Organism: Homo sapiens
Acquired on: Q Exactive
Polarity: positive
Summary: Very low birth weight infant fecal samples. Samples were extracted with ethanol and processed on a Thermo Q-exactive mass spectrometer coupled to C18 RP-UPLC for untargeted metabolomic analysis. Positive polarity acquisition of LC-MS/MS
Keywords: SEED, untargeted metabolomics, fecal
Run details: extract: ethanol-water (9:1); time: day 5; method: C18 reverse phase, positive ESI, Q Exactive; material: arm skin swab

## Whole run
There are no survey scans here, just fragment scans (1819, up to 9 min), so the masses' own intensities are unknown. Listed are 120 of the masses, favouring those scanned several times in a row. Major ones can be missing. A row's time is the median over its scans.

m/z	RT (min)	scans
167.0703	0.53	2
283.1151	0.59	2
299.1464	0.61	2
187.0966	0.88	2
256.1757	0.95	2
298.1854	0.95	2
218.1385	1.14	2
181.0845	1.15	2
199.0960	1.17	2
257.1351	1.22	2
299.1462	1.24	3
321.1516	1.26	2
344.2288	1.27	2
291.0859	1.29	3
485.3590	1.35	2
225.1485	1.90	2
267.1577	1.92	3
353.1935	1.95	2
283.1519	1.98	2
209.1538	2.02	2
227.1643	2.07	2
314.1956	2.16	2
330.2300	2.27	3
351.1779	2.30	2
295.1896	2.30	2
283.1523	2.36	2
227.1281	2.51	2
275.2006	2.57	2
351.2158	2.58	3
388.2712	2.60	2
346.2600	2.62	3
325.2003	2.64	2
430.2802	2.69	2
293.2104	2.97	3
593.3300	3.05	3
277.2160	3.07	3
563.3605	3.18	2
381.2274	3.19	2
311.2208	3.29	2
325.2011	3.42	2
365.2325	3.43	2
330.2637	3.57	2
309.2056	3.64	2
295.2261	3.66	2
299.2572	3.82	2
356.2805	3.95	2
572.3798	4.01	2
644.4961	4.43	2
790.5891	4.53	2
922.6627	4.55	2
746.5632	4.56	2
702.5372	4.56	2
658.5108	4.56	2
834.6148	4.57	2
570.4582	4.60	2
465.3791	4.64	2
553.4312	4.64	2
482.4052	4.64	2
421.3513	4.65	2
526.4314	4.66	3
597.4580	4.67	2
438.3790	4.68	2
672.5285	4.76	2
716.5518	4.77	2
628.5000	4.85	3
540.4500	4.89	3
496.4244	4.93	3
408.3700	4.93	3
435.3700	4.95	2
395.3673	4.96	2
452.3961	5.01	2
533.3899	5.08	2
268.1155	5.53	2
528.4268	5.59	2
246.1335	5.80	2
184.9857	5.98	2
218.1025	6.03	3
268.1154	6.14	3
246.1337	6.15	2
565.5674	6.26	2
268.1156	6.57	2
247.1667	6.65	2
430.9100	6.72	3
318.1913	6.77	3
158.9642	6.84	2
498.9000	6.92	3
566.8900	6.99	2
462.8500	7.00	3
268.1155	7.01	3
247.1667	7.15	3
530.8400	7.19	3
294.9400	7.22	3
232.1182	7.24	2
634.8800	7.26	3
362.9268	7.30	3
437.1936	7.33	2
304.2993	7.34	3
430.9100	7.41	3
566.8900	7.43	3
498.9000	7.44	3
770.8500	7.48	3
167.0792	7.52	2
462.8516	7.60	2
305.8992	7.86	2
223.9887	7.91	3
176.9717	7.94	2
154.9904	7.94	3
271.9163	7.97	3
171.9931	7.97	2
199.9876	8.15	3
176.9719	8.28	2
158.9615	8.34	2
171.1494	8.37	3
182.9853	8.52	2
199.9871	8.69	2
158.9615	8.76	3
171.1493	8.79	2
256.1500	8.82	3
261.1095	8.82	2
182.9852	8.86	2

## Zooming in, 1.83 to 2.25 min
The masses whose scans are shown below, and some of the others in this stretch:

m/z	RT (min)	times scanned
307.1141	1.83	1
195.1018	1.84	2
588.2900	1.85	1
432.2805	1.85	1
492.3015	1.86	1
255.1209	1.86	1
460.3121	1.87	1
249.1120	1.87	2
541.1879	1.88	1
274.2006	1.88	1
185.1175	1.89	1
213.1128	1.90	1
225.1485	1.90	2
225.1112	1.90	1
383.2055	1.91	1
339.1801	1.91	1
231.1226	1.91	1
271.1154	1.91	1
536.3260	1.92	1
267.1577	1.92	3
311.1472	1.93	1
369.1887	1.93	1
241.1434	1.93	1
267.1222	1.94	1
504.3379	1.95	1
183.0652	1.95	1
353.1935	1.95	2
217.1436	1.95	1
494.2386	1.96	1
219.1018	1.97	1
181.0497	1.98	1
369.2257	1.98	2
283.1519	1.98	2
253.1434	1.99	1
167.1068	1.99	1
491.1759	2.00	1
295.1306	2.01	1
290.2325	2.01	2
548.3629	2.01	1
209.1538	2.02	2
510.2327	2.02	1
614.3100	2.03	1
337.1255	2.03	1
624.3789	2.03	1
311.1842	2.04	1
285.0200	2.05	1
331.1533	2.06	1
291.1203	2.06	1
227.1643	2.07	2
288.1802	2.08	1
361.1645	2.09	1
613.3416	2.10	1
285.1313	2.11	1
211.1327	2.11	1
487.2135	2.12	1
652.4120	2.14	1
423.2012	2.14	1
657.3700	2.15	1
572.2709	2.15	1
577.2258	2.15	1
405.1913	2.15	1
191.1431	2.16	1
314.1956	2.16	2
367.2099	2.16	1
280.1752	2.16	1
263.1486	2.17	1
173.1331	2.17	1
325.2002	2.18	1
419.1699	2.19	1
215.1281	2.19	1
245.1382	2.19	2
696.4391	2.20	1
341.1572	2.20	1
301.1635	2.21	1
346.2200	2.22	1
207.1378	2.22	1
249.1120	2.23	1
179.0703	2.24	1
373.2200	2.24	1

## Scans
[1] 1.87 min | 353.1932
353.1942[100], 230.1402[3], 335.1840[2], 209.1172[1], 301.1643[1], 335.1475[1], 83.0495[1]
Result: Best ion formula, uncertain: C17H30NaO6+. This scan alone may not settle the call.
Assigned peaks:
353.1942 precursor
335.1840 C17H28NaO5+
301.1643 C15H25O6+
209.1172 C12H17O3+
83.0495 C5H7O+

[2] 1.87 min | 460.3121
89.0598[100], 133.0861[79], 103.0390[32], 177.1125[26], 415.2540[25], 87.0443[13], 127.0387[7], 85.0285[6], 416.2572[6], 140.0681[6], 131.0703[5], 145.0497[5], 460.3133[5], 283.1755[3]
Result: Tentatively PEG-10EO, CCOCCOCCOCCOCCOCCOCCOCCOCCOCCO (C20H42O10, [M+NH4]+). Class: Organooxygen compounds.
Structure candidates for C20H42O10 [M+NH4]+, most likely first:
PEG-10EO, CCOCCOCCOCCOCCOCCOCCOCCOCCOCCO 53%
not listed 47%
Assigned peaks:
460.3133 precursor
415.2540 C18H39O10+
177.1125 C8H17O4+
145.0497 C6H9O4+
133.0861 C6H13O3+
131.0703 C6H11O3+
127.0387 C6H7O3+
103.0390 C4H7O3+
89.0598 C4H9O2+
87.0443 C4H7O2+
85.0285 C4H5O2+

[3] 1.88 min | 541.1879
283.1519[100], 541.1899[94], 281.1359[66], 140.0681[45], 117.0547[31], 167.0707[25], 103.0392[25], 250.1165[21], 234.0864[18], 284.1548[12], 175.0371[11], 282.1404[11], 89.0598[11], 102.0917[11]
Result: Likely formula C23H34O13 ([M+Na]+, ion C23H34NaO13+). This scan alone may not settle the call.
Structure candidates for C23H34O13 [M+Na]+, most likely first:
COc1cc(CCCO)cc(OC)c1OC1OC(COC(=O)CC(C)(O)CC(=O)O)C(O)C(O)C1O (in silico) 13%
not listed 87%
Assigned peaks:
541.1899 precursor
283.1519 C13H24NaO5+
281.1359 C13H22NaO5+
234.0864 C11H15NaO4+•
175.0371 C8H8NaO3+
167.0707 C9H11O3+
117.0547 C5H9O3+
103.0392 C4H7O3+
89.0598 C4H9O2+

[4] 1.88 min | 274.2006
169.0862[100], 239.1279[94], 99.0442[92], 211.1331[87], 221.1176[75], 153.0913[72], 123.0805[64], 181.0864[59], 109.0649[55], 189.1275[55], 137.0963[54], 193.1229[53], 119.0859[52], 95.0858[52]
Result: Best ion formula, uncertain: C14H28NO4+.
Assigned peaks:
211.1331 C12H19O3+
193.1229 C12H17O2+
189.1275 C13H17O+
137.0963 C9H13O+
123.0805 C8H11O+
119.0859 C9H11+
109.0649 C7H9O+
99.0442 C5H7O2+
95.0858 C7H11+

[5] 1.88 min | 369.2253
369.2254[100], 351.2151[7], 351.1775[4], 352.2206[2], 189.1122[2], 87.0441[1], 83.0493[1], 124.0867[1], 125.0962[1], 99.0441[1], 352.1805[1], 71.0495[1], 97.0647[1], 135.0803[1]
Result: Likely formula C20H32O6 ([M+H]+, ion C20H33O6+). This scan alone may not settle the call.
Assigned peaks:
369.2254 precursor
351.2151 C20H31O5+
189.1122 C9H17O4+
135.0803 C9H11O+
125.0962 C8H13O+
99.0441 C5H7O2+
97.0647 C6H9O+
87.0441 C4H7O2+
83.0493 C5H7O+
71.0495 C4H7O+

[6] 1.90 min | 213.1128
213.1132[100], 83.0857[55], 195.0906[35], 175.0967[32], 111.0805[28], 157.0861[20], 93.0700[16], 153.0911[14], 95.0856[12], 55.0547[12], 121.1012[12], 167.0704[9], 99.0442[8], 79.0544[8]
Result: Best ion formula, uncertain: C11H17O4+.
Assigned peaks:
213.1132 precursor
175.0967 C8H15O4+
167.0704 C9H11O3+
157.0861 C8H13O3+
153.0911 C9H13O2+
111.0805 C7H11O+
99.0442 C5H7O2+
95.0856 C7H11+
93.0700 C7H9+
83.0857 C6H11+
79.0544 C6H7+
55.0547 C4H7+

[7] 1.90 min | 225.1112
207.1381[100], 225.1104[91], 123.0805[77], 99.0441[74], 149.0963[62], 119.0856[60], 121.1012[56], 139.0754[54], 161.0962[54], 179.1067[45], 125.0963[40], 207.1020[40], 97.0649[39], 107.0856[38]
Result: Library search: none. No formula scored well. Losses from the precursor: H2O to 207.1020, CH2O2 to 179.1067, CH2O2 + H2O to 161.0962. Small ions: 119.0856 C9H11+, 107.0856 C8H11+.

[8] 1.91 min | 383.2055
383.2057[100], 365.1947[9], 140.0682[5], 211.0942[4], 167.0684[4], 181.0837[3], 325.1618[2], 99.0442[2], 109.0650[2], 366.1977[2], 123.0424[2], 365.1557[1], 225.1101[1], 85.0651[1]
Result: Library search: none. No formula scored well. Losses from the precursor: H2O to 365.1947. Small ions: 85.0651 C5H9O+.

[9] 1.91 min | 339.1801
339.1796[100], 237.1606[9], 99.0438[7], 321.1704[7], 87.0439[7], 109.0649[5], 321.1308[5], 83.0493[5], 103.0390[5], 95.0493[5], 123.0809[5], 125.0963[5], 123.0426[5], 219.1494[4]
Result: Best ion formula, uncertain: C18H27O6+.
Assigned peaks:
339.1796 precursor
321.1704 C18H25O5+
125.0963 C8H13O+
123.0809 C8H11O+
109.0649 C7H9O+
103.0390 C4H7O3+
99.0438 C5H7O2+
95.0493 C6H7O+
87.0439 C4H7O2+
83.0493 C5H7O+

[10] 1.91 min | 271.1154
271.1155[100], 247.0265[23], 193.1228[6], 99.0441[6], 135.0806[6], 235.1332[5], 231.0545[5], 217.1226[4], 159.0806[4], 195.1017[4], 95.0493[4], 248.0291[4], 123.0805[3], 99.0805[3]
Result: The ion is C11H20NaO6+. This ion alone may not settle the call.

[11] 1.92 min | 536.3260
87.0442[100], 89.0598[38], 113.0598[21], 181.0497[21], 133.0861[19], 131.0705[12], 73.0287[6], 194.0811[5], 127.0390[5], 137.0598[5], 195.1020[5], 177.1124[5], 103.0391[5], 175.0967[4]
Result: Likely formula C22H46O13 ([M+NH4]+, ion C22H50NO13+).
Assigned peaks:
195.1020 C11H15O3+
194.0811 C10H12NO3+
181.0497 C9H9O4+
177.1124 C8H17O4+
175.0967 C8H15O4+
137.0598 C8H9O2+
133.0861 C6H13O3+
131.0705 C6H11O3+
127.0390 C6H7O3+
113.0598 C6H9O2+
103.0391 C4H7O3+
89.0598 C4H9O2+
87.0442 C4H7O2+
73.0287 C3H5O2+

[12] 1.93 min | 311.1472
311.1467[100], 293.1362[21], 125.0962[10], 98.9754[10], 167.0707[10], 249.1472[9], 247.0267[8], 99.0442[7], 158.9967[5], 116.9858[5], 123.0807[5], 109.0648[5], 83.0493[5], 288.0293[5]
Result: Likely formula C14H24O6 ([M+Na]+, ion C14H24NaO6+). This scan alone may not settle the call.
Structure candidates for C14H24O6 [M+Na]+, most likely first:
3,10-dihydroxy-4,9-dimethyldodec-6-enedioic acid, CC(CC=CCC(C)C(O)CC(=O)O)C(O)CC(=O)O 22%
not listed 78%
Assigned peaks:
311.1467 precursor
293.1362 C14H22NaO5+
249.1472 C13H22NaO3+
167.0707 C9H11O3+
125.0962 C8H13O+
123.0807 C8H11O+
109.0648 C7H9O+
99.0442 C5H7O2+
83.0493 C5H7O+

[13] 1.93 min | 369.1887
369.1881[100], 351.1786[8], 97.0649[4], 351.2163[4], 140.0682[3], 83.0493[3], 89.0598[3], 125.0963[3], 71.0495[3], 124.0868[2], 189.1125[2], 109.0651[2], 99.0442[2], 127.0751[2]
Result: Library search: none. No formula scored well. Losses from the precursor: H2O to 351.1786. Small ions: 125.0963 C8H13O+, 124.0868 C6H10N3+, 109.0651 C7H9O+, 89.0598 C4H9O2+, 83.0493 C5H7O+, 71.0495 C4H7O+. Possible markers: 89.0598 (polyethylene glycol unit).

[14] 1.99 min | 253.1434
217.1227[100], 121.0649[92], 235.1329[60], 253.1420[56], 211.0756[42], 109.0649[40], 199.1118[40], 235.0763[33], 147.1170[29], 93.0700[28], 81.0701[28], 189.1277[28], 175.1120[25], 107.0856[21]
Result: The ion is C14H21O4+.
Assigned peaks:
253.1420 precursor
235.1329 C14H19O3+
217.1227 C14H17O2+
199.1118 C14H15O+
189.1277 C13H17O+
175.1120 C12H15O+
147.1170 C11H15+
121.0649 C8H9O+
109.0649 C7H9O+
107.0856 C8H11+
93.0700 C7H9+
81.0701 C6H9+

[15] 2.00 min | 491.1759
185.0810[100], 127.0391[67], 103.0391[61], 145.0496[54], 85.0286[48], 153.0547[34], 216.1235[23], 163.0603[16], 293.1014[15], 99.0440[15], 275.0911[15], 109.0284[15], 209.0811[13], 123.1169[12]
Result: Likely formula C21H30O13 ([M+H]+, ion C21H31O13+). Class: Saccharolipids.
Structure candidates for C21H30O13 [M+H]+, most likely first:
COc1cc(OC2OC(COC(=O)CC(C)(O)CC(=O)O)C(O)C(O)C2O)cc(OC)c1OC (in silico) 21%
not listed 79%
Assigned peaks:
293.1014 C15H17O6+
209.0811 C11H13O4+
185.0810 C9H13O4+
163.0603 C6H11O5+
153.0547 C8H9O3+
145.0496 C6H9O4+
127.0391 C6H7O3+
123.1169 C9H15+
109.0284 C6H5O2+
103.0391 C4H7O3+
99.0440 C5H7O2+
85.0286 C4H5O2+

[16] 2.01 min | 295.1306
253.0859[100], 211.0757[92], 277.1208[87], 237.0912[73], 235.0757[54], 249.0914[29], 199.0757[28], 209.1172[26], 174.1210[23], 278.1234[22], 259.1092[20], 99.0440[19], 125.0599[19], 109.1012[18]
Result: Likely formula C19H18O3 ([M+H]+, ion C19H19O3+).
Structure candidates for C19H18O3 [M+H]+, most likely first:
O=C1C=CCCc2ccc(O)c(c2)-c2cc(ccc2O)CC1 31%
O=C1C=CCCCc2ccc(O)c(c2)-c2cc(ccc2O)C1 9%
not listed 60%
Assigned peaks:
253.0859 C16H13O3+
249.0914 C17H13O2+
237.0912 C16H13O2+
235.0757 C16H11O2+
211.0757 C14H11O2+
199.0757 C13H11O2+
125.0599 C7H9O2+
109.1012 C8H13+
99.0440 C5H7O2+

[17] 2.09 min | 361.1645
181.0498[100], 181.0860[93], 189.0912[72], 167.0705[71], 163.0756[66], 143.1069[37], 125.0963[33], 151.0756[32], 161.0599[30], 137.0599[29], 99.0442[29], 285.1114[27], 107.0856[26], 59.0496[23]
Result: The ion is C20H25O6+.
Assigned peaks:
285.1114 C17H17O4+
189.0912 C12H13O2+
181.0860 C10H13O3+
181.0498 C9H9O4+
167.0705 C9H11O3+
163.0756 C10H11O2+
161.0599 C10H9O2+
151.0756 C9H11O2+
143.1069 C8H15O2+
137.0599 C8H9O2+
125.0963 C8H13O+
107.0856 C8H11+
99.0442 C5H7O2+
59.0496 C3H7O+

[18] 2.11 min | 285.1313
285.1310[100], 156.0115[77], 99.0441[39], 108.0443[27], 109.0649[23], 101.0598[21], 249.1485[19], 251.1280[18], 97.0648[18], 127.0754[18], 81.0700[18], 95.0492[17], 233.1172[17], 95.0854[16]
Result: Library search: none. No formula scored well. Small ions: 95.0854 C7H11+, 81.0700 C6H9+.

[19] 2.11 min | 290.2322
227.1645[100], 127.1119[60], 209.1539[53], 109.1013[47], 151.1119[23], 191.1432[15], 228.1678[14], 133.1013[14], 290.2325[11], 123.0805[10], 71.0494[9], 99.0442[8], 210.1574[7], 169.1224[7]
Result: Likely formula C15H28O4 ([M+NH4]+, ion C15H32NO4+).
Assigned peaks:
290.2325 precursor
227.1645 C13H23O3+
209.1539 C13H21O2+
191.1432 C13H19O+
151.1119 C10H15O+
133.1013 C10H13+
127.1119 C8H15O+
123.0805 C8H11O+
109.1013 C8H13+
99.0442 C5H7O2+
71.0494 C4H7O+

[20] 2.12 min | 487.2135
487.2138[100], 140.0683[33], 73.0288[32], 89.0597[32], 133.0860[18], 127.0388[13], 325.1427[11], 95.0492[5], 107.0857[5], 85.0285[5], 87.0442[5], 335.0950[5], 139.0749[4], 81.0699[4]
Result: Best ion formula, uncertain: C21H36NaO11+. This scan alone may not settle the call.
Assigned peaks:
487.2138 precursor
335.0950 C11H20NaO10+
139.0749 C8H11O2+
133.0860 C6H13O3+
127.0388 C6H7O3+
107.0857 C8H11+
95.0492 C6H7O+
89.0597 C4H9O2+
87.0442 C4H7O2+
85.0285 C4H5O2+
81.0699 C6H9+
73.0288 C3H5O2+

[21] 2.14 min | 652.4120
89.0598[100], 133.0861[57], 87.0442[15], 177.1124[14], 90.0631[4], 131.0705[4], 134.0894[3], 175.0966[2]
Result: Formula C28H58O15, ion [M+NH4]+. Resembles HO-PEG14-OH (OCCOCCOCCOCCOCCOCCOCCOCCOCCOCCOCCOCCOCCOCCO) but not peak for peak; possibly an isomer.
Assigned peaks:
177.1124 C8H17O4+
175.0966 C8H15O4+
133.0861 C6H13O3+
131.0705 C6H11O3+
89.0598 C4H9O2+
87.0442 C4H7O2+

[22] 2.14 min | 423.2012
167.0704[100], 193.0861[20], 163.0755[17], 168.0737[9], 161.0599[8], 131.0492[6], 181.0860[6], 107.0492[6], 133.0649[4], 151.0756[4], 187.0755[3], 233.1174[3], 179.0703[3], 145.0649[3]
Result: Tentatively 5,5'-Dimethoxysecoisolariciresinol, COc1cc(CC(CO)C(CO)Cc2cc(OC)c(O)c(OC)c2)cc(OC)c1O (C22H30O8, [M+H]+). Class: Dibenzylbutane lignans.
Structure candidates for C22H30O8 [M+H]+, most likely first:
5,5'-Dimethoxysecoisolariciresinol, COc1cc(CC(CO)C(CO)Cc2cc(OC)c(O)c(OC)c2)cc(OC)c1O 56%
COc1cc(CC(O)C(O)CC(O)CCc2cc(OC)c(O)c(OC)c2)ccc1O 4%
not listed 40%
Assigned peaks:
193.0861 C11H13O3+
181.0860 C10H13O3+
167.0704 C9H11O3+
163.0755 C10H11O2+
161.0599 C10H9O2+
133.0649 C9H9O+
131.0492 C9H7O+
107.0492 C7H7O+

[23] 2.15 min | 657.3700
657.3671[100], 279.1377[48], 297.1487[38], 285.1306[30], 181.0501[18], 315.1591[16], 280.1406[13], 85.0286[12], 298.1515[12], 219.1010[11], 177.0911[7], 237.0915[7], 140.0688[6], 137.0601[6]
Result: Appears at about the same time as scan 21, and the two masses fit one molecule, C28H58O15, as [M+NH4]+ there and [M+Na]+ here. Tentatively HO-PEG14-OH, OCCOCCOCCOCCOCCOCCOCCOCCOCCOCCOCCOCCOCCOCCO (C28H58O15, [M+Na]+). This scan alone may not settle the call.
Structure candidates for C28H58O15 [M+Na]+, most likely first:
HO-PEG14-OH, OCCOCCOCCOCCOCCOCCOCCOCCOCCOCCOCCOCCOCCOCCO 70%
not listed 30%
Assigned peaks:
657.3671 precursor
315.1591 C19H23O4+
297.1487 C19H21O3+
279.1377 C19H19O2+
237.0915 C16H13O2+
219.1010 C13H15O3+
181.0501 C9H9O4+
177.0911 C11H13O2+
137.0601 C8H9O2+
85.0286 C4H5O2+

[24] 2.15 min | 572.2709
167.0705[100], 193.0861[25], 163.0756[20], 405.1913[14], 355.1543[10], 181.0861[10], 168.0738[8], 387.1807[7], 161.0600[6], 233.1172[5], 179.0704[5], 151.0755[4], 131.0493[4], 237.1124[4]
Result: [M+NH4]+ of C27H38O12; a weak lead is Ssioriside, COc1cc(CC(CO)C(COC2OCC(O)C(O)C2O)Cc2cc(OC)c(O)c(OC)c2)cc(OC)c1O or something close to it. Class: Lignan glycosides.
Assigned peaks:
405.1913 C22H29O7+
233.1172 C14H17O3+
193.0861 C11H13O3+
181.0861 C10H13O3+
179.0704 C10H11O3+
167.0705 C9H11O3+
163.0756 C10H11O2+
161.0600 C10H9O2+
151.0755 C9H11O2+
131.0493 C9H7O+

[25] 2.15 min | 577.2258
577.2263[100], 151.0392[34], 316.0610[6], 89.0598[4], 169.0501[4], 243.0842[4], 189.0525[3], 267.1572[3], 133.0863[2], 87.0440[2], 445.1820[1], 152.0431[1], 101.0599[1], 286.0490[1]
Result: Elutes with scan 24, and together they fit one molecule, C27H38O12, as [M+NH4]+ there and [M+Na]+ here. That would make the ion C27H38NaO12+.
Structure candidates for C27H38O12 [M+Na]+, most likely first:
Ssioriside, COc1cc(CC(CO)C(COC2OCC(O)C(O)C2O)Cc2cc(OC)c(O)c(OC)c2)cc(OC)c1O 33%
not listed 67%
Assigned peaks:
577.2263 precursor
445.1820 C22H30NaO8+
267.1572 C13H24NaO4+
243.0842 C9H16NaO6+
189.0525 C9H10NaO3+
169.0501 C8H9O4+
151.0392 C8H7O3+
133.0863 C6H13O3+
89.0598 C4H9O2+
87.0440 C4H7O2+

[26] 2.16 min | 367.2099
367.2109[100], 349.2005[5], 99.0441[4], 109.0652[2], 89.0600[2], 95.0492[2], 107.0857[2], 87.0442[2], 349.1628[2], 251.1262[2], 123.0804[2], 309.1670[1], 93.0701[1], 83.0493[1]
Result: Best ion formula, uncertain: C18H32NaO6+.
Assigned peaks:
367.2109 precursor
349.2005 C18H30NaO5+
309.1670 C15H26NaO5+
251.1262 C12H20NaO4+
123.0804 C8H11O+
109.0652 C7H9O+
107.0857 C8H11+
99.0441 C5H7O2+
95.0492 C6H7O+
93.0701 C7H9+
89.0600 C4H9O2+
87.0442 C4H7O2+
83.0493 C5H7O+

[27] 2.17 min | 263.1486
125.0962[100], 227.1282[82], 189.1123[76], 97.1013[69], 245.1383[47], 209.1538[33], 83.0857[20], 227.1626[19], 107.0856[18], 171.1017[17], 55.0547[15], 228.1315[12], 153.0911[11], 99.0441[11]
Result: [M+H]+ of C12H22O6. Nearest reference: MG 9:1;O2; the fit is partial. Only the carbons, unsaturation and extra oxygens of the chain are known. Belongs to monoacylglycerol.
Assigned peaks:
245.1383 C12H21O5+
227.1282 C12H19O4+
189.1123 C9H17O4+
171.1017 C9H15O3+
153.0911 C9H13O2+
125.0962 C8H13O+
107.0856 C8H11+
97.1013 C7H13+
83.0857 C6H11+
55.0547 C4H7+

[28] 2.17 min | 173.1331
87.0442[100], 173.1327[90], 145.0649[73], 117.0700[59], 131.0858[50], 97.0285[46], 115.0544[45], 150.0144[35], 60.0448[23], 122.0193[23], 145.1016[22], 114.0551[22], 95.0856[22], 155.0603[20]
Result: The ion is C13H17+. Some main peaks are unassigned, so the spectrum may be mixed.

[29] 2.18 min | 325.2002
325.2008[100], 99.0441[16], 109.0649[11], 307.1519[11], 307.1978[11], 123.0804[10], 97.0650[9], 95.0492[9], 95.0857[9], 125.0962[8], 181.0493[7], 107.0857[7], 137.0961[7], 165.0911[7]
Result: Likely formula C18H28O5 ([M+H]+, ion C18H29O5+).
Assigned peaks:
325.2008 precursor
181.0493 C9H9O4+
165.0911 C10H13O2+
137.0961 C9H13O+
125.0962 C8H13O+
123.0804 C8H11O+
109.0649 C7H9O+
107.0857 C8H11+
99.0441 C5H7O2+
97.0650 C6H9O+
95.0857 C7H11+
95.0492 C6H7O+

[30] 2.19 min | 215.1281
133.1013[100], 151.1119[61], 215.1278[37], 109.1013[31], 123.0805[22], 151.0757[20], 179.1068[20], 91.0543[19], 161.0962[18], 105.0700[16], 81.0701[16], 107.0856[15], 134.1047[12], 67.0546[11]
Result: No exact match. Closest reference: Dodecanedioic acid, O=C(O)CCCCCCCCCCC(=O)O ([M+H]+ 231.1591), shifted by -16.0313 (-CH4). Formula C11H18O4, [M+H]+. The formula is firmer than the structure.
Assigned peaks:
215.1278 precursor
179.1068 C11H15O2+
161.0962 C11H13O+
151.1119 C10H15O+
133.1013 C10H13+
109.1013 C8H13+
107.0856 C8H11+
105.0700 C8H9+
91.0543 C7H7+
81.0701 C6H9+
67.0546 C5H7+

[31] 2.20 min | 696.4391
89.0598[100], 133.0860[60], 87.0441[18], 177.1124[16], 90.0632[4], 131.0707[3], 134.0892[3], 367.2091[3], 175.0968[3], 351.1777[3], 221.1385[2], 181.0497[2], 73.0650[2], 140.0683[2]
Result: Likely HO-PEG15-OH, OCCOCCOCCOCCOCCOCCOCCOCCOCCOCCOCCOCCOCCOCCOCCO (C30H62O16, [M+NH4]+). Class: Organooxygen compounds.
Structure candidates for C30H62O16 [M+NH4]+, most likely first:
HO-PEG15-OH, OCCOCCOCCOCCOCCOCCOCCOCCOCCOCCOCCOCCOCCOCCOCCO 89%
not listed 11%
Assigned peaks:
177.1124 C8H17O4+
133.0860 C6H13O3+
89.0598 C4H9O2+
87.0441 C4H7O2+

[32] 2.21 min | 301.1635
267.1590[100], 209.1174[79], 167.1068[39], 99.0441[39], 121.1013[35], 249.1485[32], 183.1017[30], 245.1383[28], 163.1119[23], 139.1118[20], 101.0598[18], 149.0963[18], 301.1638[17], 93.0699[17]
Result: The ion is C15H25O6+.
Assigned peaks:
301.1638 precursor
245.1383 C12H21O5+
209.1174 C12H17O3+
183.1017 C10H15O3+
167.1068 C10H15O2+
163.1119 C11H15O+
149.0963 C10H13O+
139.1118 C9H15O+
101.0598 C5H9O2+
99.0441 C5H7O2+
93.0699 C7H9+

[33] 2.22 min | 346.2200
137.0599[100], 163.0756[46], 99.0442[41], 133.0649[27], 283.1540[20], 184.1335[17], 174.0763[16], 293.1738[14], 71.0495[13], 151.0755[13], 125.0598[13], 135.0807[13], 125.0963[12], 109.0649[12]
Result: Likely formula C17H28O6 ([M+NH4]+, ion C17H32NO6+).
Assigned peaks:
293.1738 C17H25O4+
283.1540 C15H23O5+
184.1335 C10H18NO2+
174.0763 C7H12NO4+
163.0756 C10H11O2+
151.0755 C9H11O2+
137.0599 C8H9O2+
135.0807 C9H11O+
133.0649 C9H9O+
125.0963 C8H13O+
125.0598 C7H9O2+
109.0649 C7H9O+
99.0442 C5H7O2+
71.0495 C4H7O+

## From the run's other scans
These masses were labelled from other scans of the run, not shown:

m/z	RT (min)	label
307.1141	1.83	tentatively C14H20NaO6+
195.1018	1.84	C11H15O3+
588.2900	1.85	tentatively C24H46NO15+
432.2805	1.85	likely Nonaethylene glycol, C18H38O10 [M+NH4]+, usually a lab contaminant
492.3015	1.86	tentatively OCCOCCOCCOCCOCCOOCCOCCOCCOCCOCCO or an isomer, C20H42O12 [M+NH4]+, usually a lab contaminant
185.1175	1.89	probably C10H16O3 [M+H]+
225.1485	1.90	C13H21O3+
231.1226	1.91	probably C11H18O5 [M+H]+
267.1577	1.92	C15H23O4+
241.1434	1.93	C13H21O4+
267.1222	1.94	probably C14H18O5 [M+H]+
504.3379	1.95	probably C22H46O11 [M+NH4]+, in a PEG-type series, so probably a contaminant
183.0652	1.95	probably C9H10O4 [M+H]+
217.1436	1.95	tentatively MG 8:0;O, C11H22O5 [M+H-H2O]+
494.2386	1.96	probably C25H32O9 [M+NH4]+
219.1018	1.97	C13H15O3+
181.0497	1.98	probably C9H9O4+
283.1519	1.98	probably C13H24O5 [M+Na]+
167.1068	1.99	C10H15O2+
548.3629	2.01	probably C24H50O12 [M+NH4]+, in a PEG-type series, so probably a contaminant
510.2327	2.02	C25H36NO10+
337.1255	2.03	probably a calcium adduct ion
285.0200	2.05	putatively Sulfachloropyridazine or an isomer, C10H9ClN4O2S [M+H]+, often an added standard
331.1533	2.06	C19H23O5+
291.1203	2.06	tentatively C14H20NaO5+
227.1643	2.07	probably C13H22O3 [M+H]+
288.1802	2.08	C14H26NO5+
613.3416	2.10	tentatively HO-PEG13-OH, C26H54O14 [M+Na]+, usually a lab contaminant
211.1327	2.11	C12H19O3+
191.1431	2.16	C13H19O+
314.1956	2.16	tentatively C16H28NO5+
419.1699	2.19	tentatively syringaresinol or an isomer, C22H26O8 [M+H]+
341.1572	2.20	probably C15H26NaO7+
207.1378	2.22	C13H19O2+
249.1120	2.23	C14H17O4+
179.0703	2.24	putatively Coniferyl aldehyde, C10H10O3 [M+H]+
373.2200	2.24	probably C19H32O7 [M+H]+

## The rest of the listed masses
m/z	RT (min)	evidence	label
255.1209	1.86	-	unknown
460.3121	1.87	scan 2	tentatively PEG-10EO, C20H42O10 [M+NH4]+, usually a lab contaminant
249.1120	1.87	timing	probably [M+H-H2O]+ of the molecule that gives 267.1222 (C14H18O5)
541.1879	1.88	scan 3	probably C23H34O13 [M+Na]+
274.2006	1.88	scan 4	tentatively C14H28NO4+
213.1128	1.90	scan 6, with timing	probably [M+H-H2O]+ of the molecule that gives 231.1226 (C11H18O5)
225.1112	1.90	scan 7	unknown
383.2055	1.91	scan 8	unknown
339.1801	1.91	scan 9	tentatively C18H27O6+
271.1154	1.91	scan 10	probably C11H20NaO6+
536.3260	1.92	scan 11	probably C22H46O13 [M+NH4]+, in a PEG-type series, so probably a contaminant
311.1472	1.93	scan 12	probably C14H24O6 [M+Na]+
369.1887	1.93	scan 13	unknown
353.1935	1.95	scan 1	tentatively C17H30NaO6+
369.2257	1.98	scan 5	probably C20H32O6 [M+H]+
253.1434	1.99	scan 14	C14H21O4+
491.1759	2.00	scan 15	probably C21H30O13 [M+H]+
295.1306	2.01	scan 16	probably C19H18O3 [M+H]+
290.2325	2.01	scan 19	probably C15H28O4 [M+NH4]+
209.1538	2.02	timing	probably [M+H-H2O]+ of the molecule that gives 227.1643 (C13H22O3)
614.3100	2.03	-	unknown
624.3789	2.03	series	likely an ethoxylated polymer, in a series 44.026 Da apart in neutral mass
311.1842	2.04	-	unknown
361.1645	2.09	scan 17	C20H25O6+
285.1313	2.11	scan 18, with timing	probably [M+Na]+ of the molecule that gives 263.1486 (tentatively MG 9:1;O2 or an isomer)
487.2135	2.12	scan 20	tentatively C21H36NaO11+
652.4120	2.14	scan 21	tentatively HO-PEG14-OH or an isomer, C28H58O15 [M+NH4]+, usually a lab contaminant
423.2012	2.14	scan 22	tentatively 5,5'-Dimethoxysecoisolariciresinol, C22H30O8 [M+H]+
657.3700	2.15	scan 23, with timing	probably [M+Na]+ of the molecule that gives 652.4120 (tentatively HO-PEG14-OH or an isomer), usually a lab contaminant
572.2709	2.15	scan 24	tentatively Ssioriside or an isomer, C27H38O12 [M+NH4]+
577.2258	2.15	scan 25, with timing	probably [M+Na]+ of the molecule that gives 572.2709 (tentatively Ssioriside or an isomer)
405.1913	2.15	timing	probably [M+H-H2O]+ of the molecule that gives 423.2012 (tentatively 5,5'-Dimethoxysecoisolariciresinol)
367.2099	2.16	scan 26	tentatively C18H32NaO6+
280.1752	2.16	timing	probably [M+NH4]+ of the molecule that gives 263.1486 (tentatively MG 9:1;O2 or an isomer)
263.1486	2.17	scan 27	tentatively MG 9:1;O2 or an isomer, C12H22O6 [M+H]+
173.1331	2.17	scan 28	probably C13H17+ (the spectrum may be mixed)
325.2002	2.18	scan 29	probably C18H28O5 [M+H]+
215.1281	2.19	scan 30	probably C11H18O4 [M+H]+
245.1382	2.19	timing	probably [M+H-H2O]+ of the molecule that gives 263.1486 (tentatively MG 9:1;O2 or an isomer)
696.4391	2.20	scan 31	likely HO-PEG15-OH, C30H62O16 [M+NH4]+, usually a lab contaminant
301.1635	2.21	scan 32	C15H25O6+
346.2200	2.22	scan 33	probably C17H28O6 [M+NH4]+

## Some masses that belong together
- At 1.91 min, 2 masses probably come from one molecule, C11H18O5: 231.1226 [M+H]+ and 213.1128 [M+H-H2O]+.
- At 1.94 min, 2 masses probably come from one molecule, C14H18O5: 267.1222 [M+H]+ and 249.1120 [M+H-H2O]+.
- At 2.07 min, 2 masses probably come from one molecule, C13H22O3: 227.1643 [M+H]+ and 209.1538 [M+H-H2O]+.
- At 2.14 min, 2 masses probably come from one molecule, tentatively HO-PEG14-OH or an isomer (C28H58O15), usually a lab contaminant: 652.4120 [M+NH4]+ and 657.3700 [M+Na]+.
- At 2.14 min, 2 masses probably come from one molecule, tentatively 5,5'-Dimethoxysecoisolariciresinol (C22H30O8): 423.2012 [M+H]+ and 405.1913 [M+H-H2O]+.
- At 2.15 min, 2 masses probably come from one molecule, tentatively Ssioriside or an isomer (C27H38O12): 572.2709 [M+NH4]+ and 577.2258 [M+Na]+.
- At 2.17 min, 4 masses probably come from one molecule, tentatively MG 9:1;O2 or an isomer (C12H22O6): 263.1486 [M+H]+, 285.1313 [M+Na]+, 280.1752 [M+NH4]+ and 245.1382 [M+H-H2O]+.